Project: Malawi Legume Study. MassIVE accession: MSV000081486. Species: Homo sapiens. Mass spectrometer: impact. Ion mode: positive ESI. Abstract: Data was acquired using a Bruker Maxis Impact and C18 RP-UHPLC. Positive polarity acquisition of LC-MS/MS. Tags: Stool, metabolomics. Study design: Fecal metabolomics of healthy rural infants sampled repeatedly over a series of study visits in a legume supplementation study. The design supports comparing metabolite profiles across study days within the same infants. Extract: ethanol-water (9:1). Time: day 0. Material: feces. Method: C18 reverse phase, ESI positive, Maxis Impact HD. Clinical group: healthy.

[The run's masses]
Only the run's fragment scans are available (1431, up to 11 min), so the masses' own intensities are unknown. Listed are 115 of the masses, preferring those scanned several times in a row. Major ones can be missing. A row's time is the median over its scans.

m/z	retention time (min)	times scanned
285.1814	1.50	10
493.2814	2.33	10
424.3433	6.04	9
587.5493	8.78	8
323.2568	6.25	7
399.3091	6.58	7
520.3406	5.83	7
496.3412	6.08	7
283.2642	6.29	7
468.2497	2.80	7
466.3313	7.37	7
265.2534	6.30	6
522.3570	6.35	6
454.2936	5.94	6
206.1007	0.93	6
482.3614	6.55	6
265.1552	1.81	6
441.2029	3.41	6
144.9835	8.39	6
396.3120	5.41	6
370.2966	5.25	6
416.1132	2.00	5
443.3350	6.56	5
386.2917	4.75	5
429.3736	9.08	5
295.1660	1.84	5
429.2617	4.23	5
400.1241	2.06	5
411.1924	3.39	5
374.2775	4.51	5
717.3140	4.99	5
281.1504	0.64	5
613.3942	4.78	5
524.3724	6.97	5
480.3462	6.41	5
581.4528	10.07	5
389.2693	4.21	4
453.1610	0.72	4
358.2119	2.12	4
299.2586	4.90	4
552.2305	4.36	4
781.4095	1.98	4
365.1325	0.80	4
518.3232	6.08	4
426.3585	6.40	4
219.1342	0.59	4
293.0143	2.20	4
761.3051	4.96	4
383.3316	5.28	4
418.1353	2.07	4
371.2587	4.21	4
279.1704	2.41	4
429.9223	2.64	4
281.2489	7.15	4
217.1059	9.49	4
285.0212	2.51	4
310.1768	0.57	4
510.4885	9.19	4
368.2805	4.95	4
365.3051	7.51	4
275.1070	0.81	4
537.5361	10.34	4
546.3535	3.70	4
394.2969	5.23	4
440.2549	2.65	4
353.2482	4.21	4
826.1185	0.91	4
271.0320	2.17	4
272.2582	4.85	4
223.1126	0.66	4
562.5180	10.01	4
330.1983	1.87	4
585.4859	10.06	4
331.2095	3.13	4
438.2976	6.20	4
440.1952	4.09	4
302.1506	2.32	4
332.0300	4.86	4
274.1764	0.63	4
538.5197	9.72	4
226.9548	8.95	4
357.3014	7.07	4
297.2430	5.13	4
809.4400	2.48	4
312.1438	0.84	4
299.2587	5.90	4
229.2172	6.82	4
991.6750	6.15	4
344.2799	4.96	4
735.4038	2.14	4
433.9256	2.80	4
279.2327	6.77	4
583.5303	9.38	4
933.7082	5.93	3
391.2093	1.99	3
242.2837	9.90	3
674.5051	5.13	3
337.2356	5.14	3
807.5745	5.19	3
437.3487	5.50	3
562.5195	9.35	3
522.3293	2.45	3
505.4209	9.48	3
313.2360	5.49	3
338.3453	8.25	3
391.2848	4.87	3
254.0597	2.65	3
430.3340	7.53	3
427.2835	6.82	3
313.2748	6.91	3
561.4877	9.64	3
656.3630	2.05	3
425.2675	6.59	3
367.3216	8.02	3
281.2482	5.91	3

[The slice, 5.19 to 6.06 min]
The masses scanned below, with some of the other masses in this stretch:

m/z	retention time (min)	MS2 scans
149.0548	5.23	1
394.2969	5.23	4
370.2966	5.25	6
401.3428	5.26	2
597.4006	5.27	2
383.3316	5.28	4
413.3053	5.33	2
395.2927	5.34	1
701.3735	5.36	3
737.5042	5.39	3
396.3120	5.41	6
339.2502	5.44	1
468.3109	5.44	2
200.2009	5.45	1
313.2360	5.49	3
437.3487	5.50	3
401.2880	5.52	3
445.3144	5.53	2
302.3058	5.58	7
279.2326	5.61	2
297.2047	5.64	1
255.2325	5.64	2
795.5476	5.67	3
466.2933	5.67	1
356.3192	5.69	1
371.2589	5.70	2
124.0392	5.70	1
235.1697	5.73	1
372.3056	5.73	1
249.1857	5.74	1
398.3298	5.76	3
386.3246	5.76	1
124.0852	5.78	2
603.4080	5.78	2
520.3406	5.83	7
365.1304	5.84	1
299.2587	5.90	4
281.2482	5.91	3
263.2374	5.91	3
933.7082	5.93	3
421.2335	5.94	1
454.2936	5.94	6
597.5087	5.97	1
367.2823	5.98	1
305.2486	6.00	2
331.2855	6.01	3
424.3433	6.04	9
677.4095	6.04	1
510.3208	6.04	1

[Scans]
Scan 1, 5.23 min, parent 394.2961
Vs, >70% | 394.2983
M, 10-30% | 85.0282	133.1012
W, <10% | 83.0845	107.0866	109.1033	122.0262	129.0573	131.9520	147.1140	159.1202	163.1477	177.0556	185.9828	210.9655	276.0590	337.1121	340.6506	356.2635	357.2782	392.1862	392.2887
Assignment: Tentative composition C23H40NO4+.

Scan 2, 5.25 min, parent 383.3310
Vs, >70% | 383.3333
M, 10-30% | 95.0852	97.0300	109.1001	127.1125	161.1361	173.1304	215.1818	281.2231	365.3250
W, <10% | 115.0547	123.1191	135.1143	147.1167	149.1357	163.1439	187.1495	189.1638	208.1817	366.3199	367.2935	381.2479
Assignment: Ion formula C27H43O+; adduct and structure open.

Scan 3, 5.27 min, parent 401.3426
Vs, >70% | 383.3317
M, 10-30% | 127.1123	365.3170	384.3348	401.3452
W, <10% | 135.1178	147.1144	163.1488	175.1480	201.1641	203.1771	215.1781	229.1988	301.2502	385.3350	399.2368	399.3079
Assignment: Ion formula C27H45O2+; adduct and structure open. A better scan would help confirm this.
Structure candidates, most likely first: alfacalcidol, C=C1C(=CC=C2CCCC3(C)C2CCC3C(C)CCCC(C)C)CC(O)CC1O as [M+H]+, p=10%; 24S,25-dihydroxycholesterol, CC(CCC(O)C(C)(C)O)C1CCC2C3CC=C4CC(O)CCC4(C)C3CCC12C as [M+H-H2O]+, p=7%; cholesta-5,7-dien-3beta,25-diol, CC(CCCC(C)(C)O)C1CCC2C3=CC=C4CC(O)CCC4(C)C3CCC21C as [M+H]+, p=6%; 25-epoxycholesterol, CC(CCC1OC1(C)C)C1CCC2C3CC=C4CC(O)CCC4(C)C3CCC12C as [M+H]+, p=5%; 3beta-hydroxy-5-cholesten-26-al, CC(C=O)CCCC(C)C1CCC2C3CC=C4CC(O)CCC4(C)C3CCC12C as [M+H]+, p=5%; something else, p=67%
Peak assignments: 127.1123 C8H15O+; 135.1178 C10H15+; 163.1488 C12H19+; 175.1480 C13H19+; 201.1641 C15H21+; 383.3317 C27H43O+; 401.3452 precursor

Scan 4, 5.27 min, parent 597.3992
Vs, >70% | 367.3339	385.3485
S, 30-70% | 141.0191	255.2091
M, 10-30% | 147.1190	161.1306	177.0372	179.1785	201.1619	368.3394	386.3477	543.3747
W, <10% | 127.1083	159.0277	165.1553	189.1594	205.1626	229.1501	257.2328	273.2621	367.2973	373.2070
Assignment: Tentative composition C33H57O9+. A better scan would help confirm this.

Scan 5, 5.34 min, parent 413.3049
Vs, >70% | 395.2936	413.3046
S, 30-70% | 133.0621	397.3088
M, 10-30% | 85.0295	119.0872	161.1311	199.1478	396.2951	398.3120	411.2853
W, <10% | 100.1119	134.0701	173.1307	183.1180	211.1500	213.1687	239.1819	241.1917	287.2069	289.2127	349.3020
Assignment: Ion formula C27H41O3+; adduct and structure open.

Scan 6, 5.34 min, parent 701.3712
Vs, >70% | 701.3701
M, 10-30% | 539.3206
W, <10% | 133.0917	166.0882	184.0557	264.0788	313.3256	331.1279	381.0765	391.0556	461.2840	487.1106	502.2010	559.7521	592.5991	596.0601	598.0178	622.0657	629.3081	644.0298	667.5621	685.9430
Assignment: Tentative composition C33H58NaO14+. A better scan would help confirm this.

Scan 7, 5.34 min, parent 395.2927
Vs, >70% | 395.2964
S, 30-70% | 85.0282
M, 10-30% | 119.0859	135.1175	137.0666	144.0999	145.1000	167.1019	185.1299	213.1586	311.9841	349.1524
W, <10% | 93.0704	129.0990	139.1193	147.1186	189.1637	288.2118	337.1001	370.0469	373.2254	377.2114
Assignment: Tentative composition C27H39O2+. This ion alone may not settle the call.

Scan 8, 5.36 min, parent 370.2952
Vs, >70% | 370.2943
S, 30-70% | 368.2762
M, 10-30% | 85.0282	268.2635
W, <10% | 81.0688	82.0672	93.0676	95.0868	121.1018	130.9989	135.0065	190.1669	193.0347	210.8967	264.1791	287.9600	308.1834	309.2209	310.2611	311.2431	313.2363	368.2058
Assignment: Tentative composition C21H40NO4+.

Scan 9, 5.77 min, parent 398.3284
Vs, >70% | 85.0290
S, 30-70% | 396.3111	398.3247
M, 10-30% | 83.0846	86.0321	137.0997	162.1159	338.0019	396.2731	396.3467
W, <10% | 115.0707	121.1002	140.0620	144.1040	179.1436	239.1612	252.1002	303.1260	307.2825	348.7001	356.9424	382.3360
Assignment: Tentative composition C23H44NO4+.

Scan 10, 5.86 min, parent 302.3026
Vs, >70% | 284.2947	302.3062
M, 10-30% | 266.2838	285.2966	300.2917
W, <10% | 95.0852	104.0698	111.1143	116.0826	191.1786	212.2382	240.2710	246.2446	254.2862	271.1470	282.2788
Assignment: Small ions: 104.0698 C4H10NO2+, 95.0852 C7H11+. No confident formula. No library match.

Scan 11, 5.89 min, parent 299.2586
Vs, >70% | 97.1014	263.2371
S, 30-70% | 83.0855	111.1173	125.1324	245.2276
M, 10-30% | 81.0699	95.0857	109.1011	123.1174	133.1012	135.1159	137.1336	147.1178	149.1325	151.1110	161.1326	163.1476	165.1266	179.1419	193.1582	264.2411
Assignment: Ion formula C18H35O3+; adduct and structure open.
Peak assignments: 81.0699 C6H9+; 83.0855 C6H11+; 95.0857 C7H11+; 97.1014 C7H13+; 109.1011 C8H13+; 111.1173 C8H15+; 123.1174 C9H15+; 125.1324 C9H17+; 133.1012 C10H13+; 137.1336 C10H17+; 147.1178 C11H15+; 149.1325 C11H17+; 151.1110 C10H15O+; 161.1326 C12H17+; 163.1476 C12H19+; 245.2276 C18H29+; 263.2371 C18H31O+

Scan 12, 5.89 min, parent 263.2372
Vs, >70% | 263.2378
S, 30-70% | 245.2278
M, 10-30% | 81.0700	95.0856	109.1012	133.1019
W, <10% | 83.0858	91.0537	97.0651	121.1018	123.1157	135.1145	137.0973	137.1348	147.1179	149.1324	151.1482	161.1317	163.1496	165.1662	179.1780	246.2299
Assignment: Likely formula C18H32O2 ([M+H-H2O]+, ion C18H31O+). Likely class: Fatty Acyls.
Peak assignments: 81.0700 C6H9+; 83.0858 C6H11+; 91.0537 C7H7+; 95.0856 C7H11+; 97.0651 C6H9O+; 109.1012 C8H13+; 121.1018 C9H13+; 133.1019 C10H13+; 147.1179 C11H15+; 149.1324 C11H17+; 151.1482 C11H19+; 161.1317 C12H17+; 245.2278 C18H29+; 263.2378 precursor

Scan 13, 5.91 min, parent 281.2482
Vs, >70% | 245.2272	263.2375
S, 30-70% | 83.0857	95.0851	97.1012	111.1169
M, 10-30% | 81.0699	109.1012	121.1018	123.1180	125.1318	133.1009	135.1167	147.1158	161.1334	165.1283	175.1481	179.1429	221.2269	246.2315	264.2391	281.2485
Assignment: Comes out with scan 12, and the two masses fit one molecule, C18H32O2, as [M+H-H2O]+ there and [M+H]+ here. So this ion is probably C18H33O2+.
Peak assignments: 81.0699 C6H9+; 83.0857 C6H11+; 95.0851 C7H11+; 97.1012 C7H13+; 109.1012 C8H13+; 111.1169 C8H15+; 121.1018 C9H13+; 123.1180 C9H15+; 125.1318 C9H17+; 133.1009 C10H13+; 135.1167 C10H15+; 165.1283 C11H17O+; 179.1429 C12H19O+; 221.2269 C16H29+; 245.2272 C18H29+; 263.2375 C18H31O+; 281.2485 precursor

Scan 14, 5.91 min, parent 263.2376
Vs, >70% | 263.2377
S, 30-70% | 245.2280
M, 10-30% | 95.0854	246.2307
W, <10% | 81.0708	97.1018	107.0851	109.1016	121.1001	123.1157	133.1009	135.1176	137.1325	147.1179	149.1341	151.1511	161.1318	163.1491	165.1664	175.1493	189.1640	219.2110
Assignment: Tentatively the lipid FA 18:2 (C18H32O2, [M+H-H2O]+).
Peak assignments: 81.0708 C6H9+; 95.0854 C7H11+; 97.1018 C7H13+; 107.0851 C8H11+; 109.1016 C8H13+; 133.1009 C10H13+; 135.1176 C10H15+; 137.1325 C10H17+; 147.1179 C11H15+; 161.1318 C12H17+; 163.1491 C12H19+; 175.1493 C13H19+; 189.1640 C14H21+; 219.2110 C16H27+; 245.2280 C18H29+; 263.2377 precursor

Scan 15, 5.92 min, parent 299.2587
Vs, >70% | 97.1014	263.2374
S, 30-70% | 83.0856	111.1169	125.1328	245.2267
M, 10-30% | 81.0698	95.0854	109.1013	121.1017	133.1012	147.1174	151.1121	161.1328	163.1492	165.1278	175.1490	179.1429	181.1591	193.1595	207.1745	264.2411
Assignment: Ion formula C18H35O3+; adduct and structure open.
Peak assignments: 81.0698 C6H9+; 83.0856 C6H11+; 95.0854 C7H11+; 97.1014 C7H13+; 109.1013 C8H13+; 111.1169 C8H15+; 121.1017 C9H13+; 125.1328 C9H17+; 133.1012 C10H13+; 147.1174 C11H15+; 151.1121 C10H15O+; 161.1328 C12H17+; 163.1492 C12H19+; 181.1591 C12H21O+; 245.2267 C18H29+; 263.2374 C18H31O+

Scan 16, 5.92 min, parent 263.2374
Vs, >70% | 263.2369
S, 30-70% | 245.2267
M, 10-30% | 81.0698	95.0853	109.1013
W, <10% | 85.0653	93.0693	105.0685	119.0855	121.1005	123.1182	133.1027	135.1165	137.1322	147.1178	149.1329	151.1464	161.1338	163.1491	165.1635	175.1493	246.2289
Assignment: Ion formula C18H31O+; adduct and structure open. Likely class: Fatty Acyls.
Peak assignments: 81.0698 C6H9+; 85.0653 C5H9O+; 93.0693 C7H9+; 95.0853 C7H11+; 109.1013 C8H13+; 119.0855 C9H11+; 121.1005 C9H13+; 135.1165 C10H15+; 137.1322 C10H17+; 147.1178 C11H15+; 149.1329 C11H17+; 163.1491 C12H19+; 165.1635 C12H21+; 175.1493 C13H19+; 245.2267 C18H29+; 263.2369 precursor

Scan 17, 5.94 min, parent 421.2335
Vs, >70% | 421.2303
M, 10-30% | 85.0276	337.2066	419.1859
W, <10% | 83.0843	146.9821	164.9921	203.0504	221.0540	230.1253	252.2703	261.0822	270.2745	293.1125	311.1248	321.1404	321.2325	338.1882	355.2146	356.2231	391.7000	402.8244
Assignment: Tentative composition C18H39NaO7P+.

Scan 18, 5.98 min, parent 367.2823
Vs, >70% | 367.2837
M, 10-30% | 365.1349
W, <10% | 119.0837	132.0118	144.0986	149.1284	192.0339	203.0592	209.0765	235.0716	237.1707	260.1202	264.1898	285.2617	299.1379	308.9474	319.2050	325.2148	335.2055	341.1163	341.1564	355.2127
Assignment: Ion formula C20H40NaO4+; adduct and structure open. This ion alone may not settle the call.

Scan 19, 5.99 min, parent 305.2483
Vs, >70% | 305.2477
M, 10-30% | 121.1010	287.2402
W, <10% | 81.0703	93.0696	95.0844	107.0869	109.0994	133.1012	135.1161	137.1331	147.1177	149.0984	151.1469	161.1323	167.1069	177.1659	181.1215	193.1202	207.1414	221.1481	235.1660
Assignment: Ion formula C20H33O2+; adduct and structure open.

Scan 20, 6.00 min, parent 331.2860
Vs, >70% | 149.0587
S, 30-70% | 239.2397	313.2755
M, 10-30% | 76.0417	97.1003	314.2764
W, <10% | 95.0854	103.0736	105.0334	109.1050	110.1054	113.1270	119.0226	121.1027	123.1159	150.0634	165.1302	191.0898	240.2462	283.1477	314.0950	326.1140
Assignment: Ion formula C19H39O4+; adduct and structure open. A better scan would help confirm this.

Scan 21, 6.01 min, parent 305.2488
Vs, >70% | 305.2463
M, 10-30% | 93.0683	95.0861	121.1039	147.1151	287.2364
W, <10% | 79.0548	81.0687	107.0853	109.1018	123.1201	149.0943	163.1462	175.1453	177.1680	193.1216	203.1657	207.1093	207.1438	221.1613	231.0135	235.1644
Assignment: Ion formula C20H33O2+; adduct and structure open.

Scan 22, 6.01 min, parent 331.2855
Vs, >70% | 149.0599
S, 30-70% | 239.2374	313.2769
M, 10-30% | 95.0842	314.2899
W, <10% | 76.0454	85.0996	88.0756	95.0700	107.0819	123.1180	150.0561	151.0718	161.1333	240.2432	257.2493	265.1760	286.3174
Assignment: Likely formula C19H38O4 ([M+H]+, ion C19H39O4+).

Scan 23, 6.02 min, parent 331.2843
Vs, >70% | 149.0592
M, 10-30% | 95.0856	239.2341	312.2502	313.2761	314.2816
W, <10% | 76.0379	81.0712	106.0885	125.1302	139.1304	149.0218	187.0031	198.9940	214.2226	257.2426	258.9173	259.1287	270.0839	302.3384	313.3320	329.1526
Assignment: Ion formula C19H39O4+; adduct and structure open.

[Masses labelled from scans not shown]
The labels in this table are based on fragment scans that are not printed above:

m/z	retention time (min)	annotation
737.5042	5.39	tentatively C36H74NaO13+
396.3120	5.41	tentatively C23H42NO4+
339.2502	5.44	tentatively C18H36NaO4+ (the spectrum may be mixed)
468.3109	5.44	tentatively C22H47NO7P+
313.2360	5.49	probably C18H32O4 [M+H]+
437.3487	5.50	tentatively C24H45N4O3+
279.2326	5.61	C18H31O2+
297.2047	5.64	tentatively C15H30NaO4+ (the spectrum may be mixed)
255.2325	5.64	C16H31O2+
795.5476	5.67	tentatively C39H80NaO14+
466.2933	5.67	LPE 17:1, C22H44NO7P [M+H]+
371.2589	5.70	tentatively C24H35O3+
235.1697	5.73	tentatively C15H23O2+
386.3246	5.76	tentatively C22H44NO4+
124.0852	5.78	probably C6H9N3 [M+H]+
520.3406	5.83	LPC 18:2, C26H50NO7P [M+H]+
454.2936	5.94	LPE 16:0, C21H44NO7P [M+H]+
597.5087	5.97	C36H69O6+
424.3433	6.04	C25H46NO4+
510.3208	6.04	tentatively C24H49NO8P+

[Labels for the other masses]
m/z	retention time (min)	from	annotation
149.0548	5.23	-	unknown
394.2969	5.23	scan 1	tentatively C23H40NO4+
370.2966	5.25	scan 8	tentatively C21H40NO4+
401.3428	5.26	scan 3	probably C27H45O2+
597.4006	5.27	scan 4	tentatively C33H57O9+
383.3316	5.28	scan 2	probably C27H43O+
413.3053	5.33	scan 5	probably C27H41O3+
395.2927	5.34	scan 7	tentatively C27H39O2+
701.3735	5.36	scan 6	tentatively C33H58NaO14+
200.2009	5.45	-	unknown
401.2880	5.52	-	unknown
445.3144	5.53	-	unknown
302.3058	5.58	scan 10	unknown
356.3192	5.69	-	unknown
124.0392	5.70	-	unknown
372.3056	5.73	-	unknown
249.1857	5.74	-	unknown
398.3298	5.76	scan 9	tentatively C23H44NO4+
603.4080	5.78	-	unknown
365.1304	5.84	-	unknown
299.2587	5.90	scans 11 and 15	C18H35O3+
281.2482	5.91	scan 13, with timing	probably [M+H]+ of the molecule that gives 263.2374 (tentatively FA 18:2)
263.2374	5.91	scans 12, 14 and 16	tentatively FA 18:2, C18H32O2 [M+H-H2O]+
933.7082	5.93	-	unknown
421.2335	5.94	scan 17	tentatively C18H39NaO7P+
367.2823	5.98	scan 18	probably C20H40NaO4+
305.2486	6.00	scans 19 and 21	probably C20H33O2+
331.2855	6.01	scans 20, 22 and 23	probably C19H38O4 [M+H]+
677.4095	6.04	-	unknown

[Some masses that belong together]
- At 5.91 min, 2 masses probably come from one molecule, tentatively FA 18:2 (C18H32O2): 263.2374 [M+H-H2O]+ and 281.2482 [M+H]+.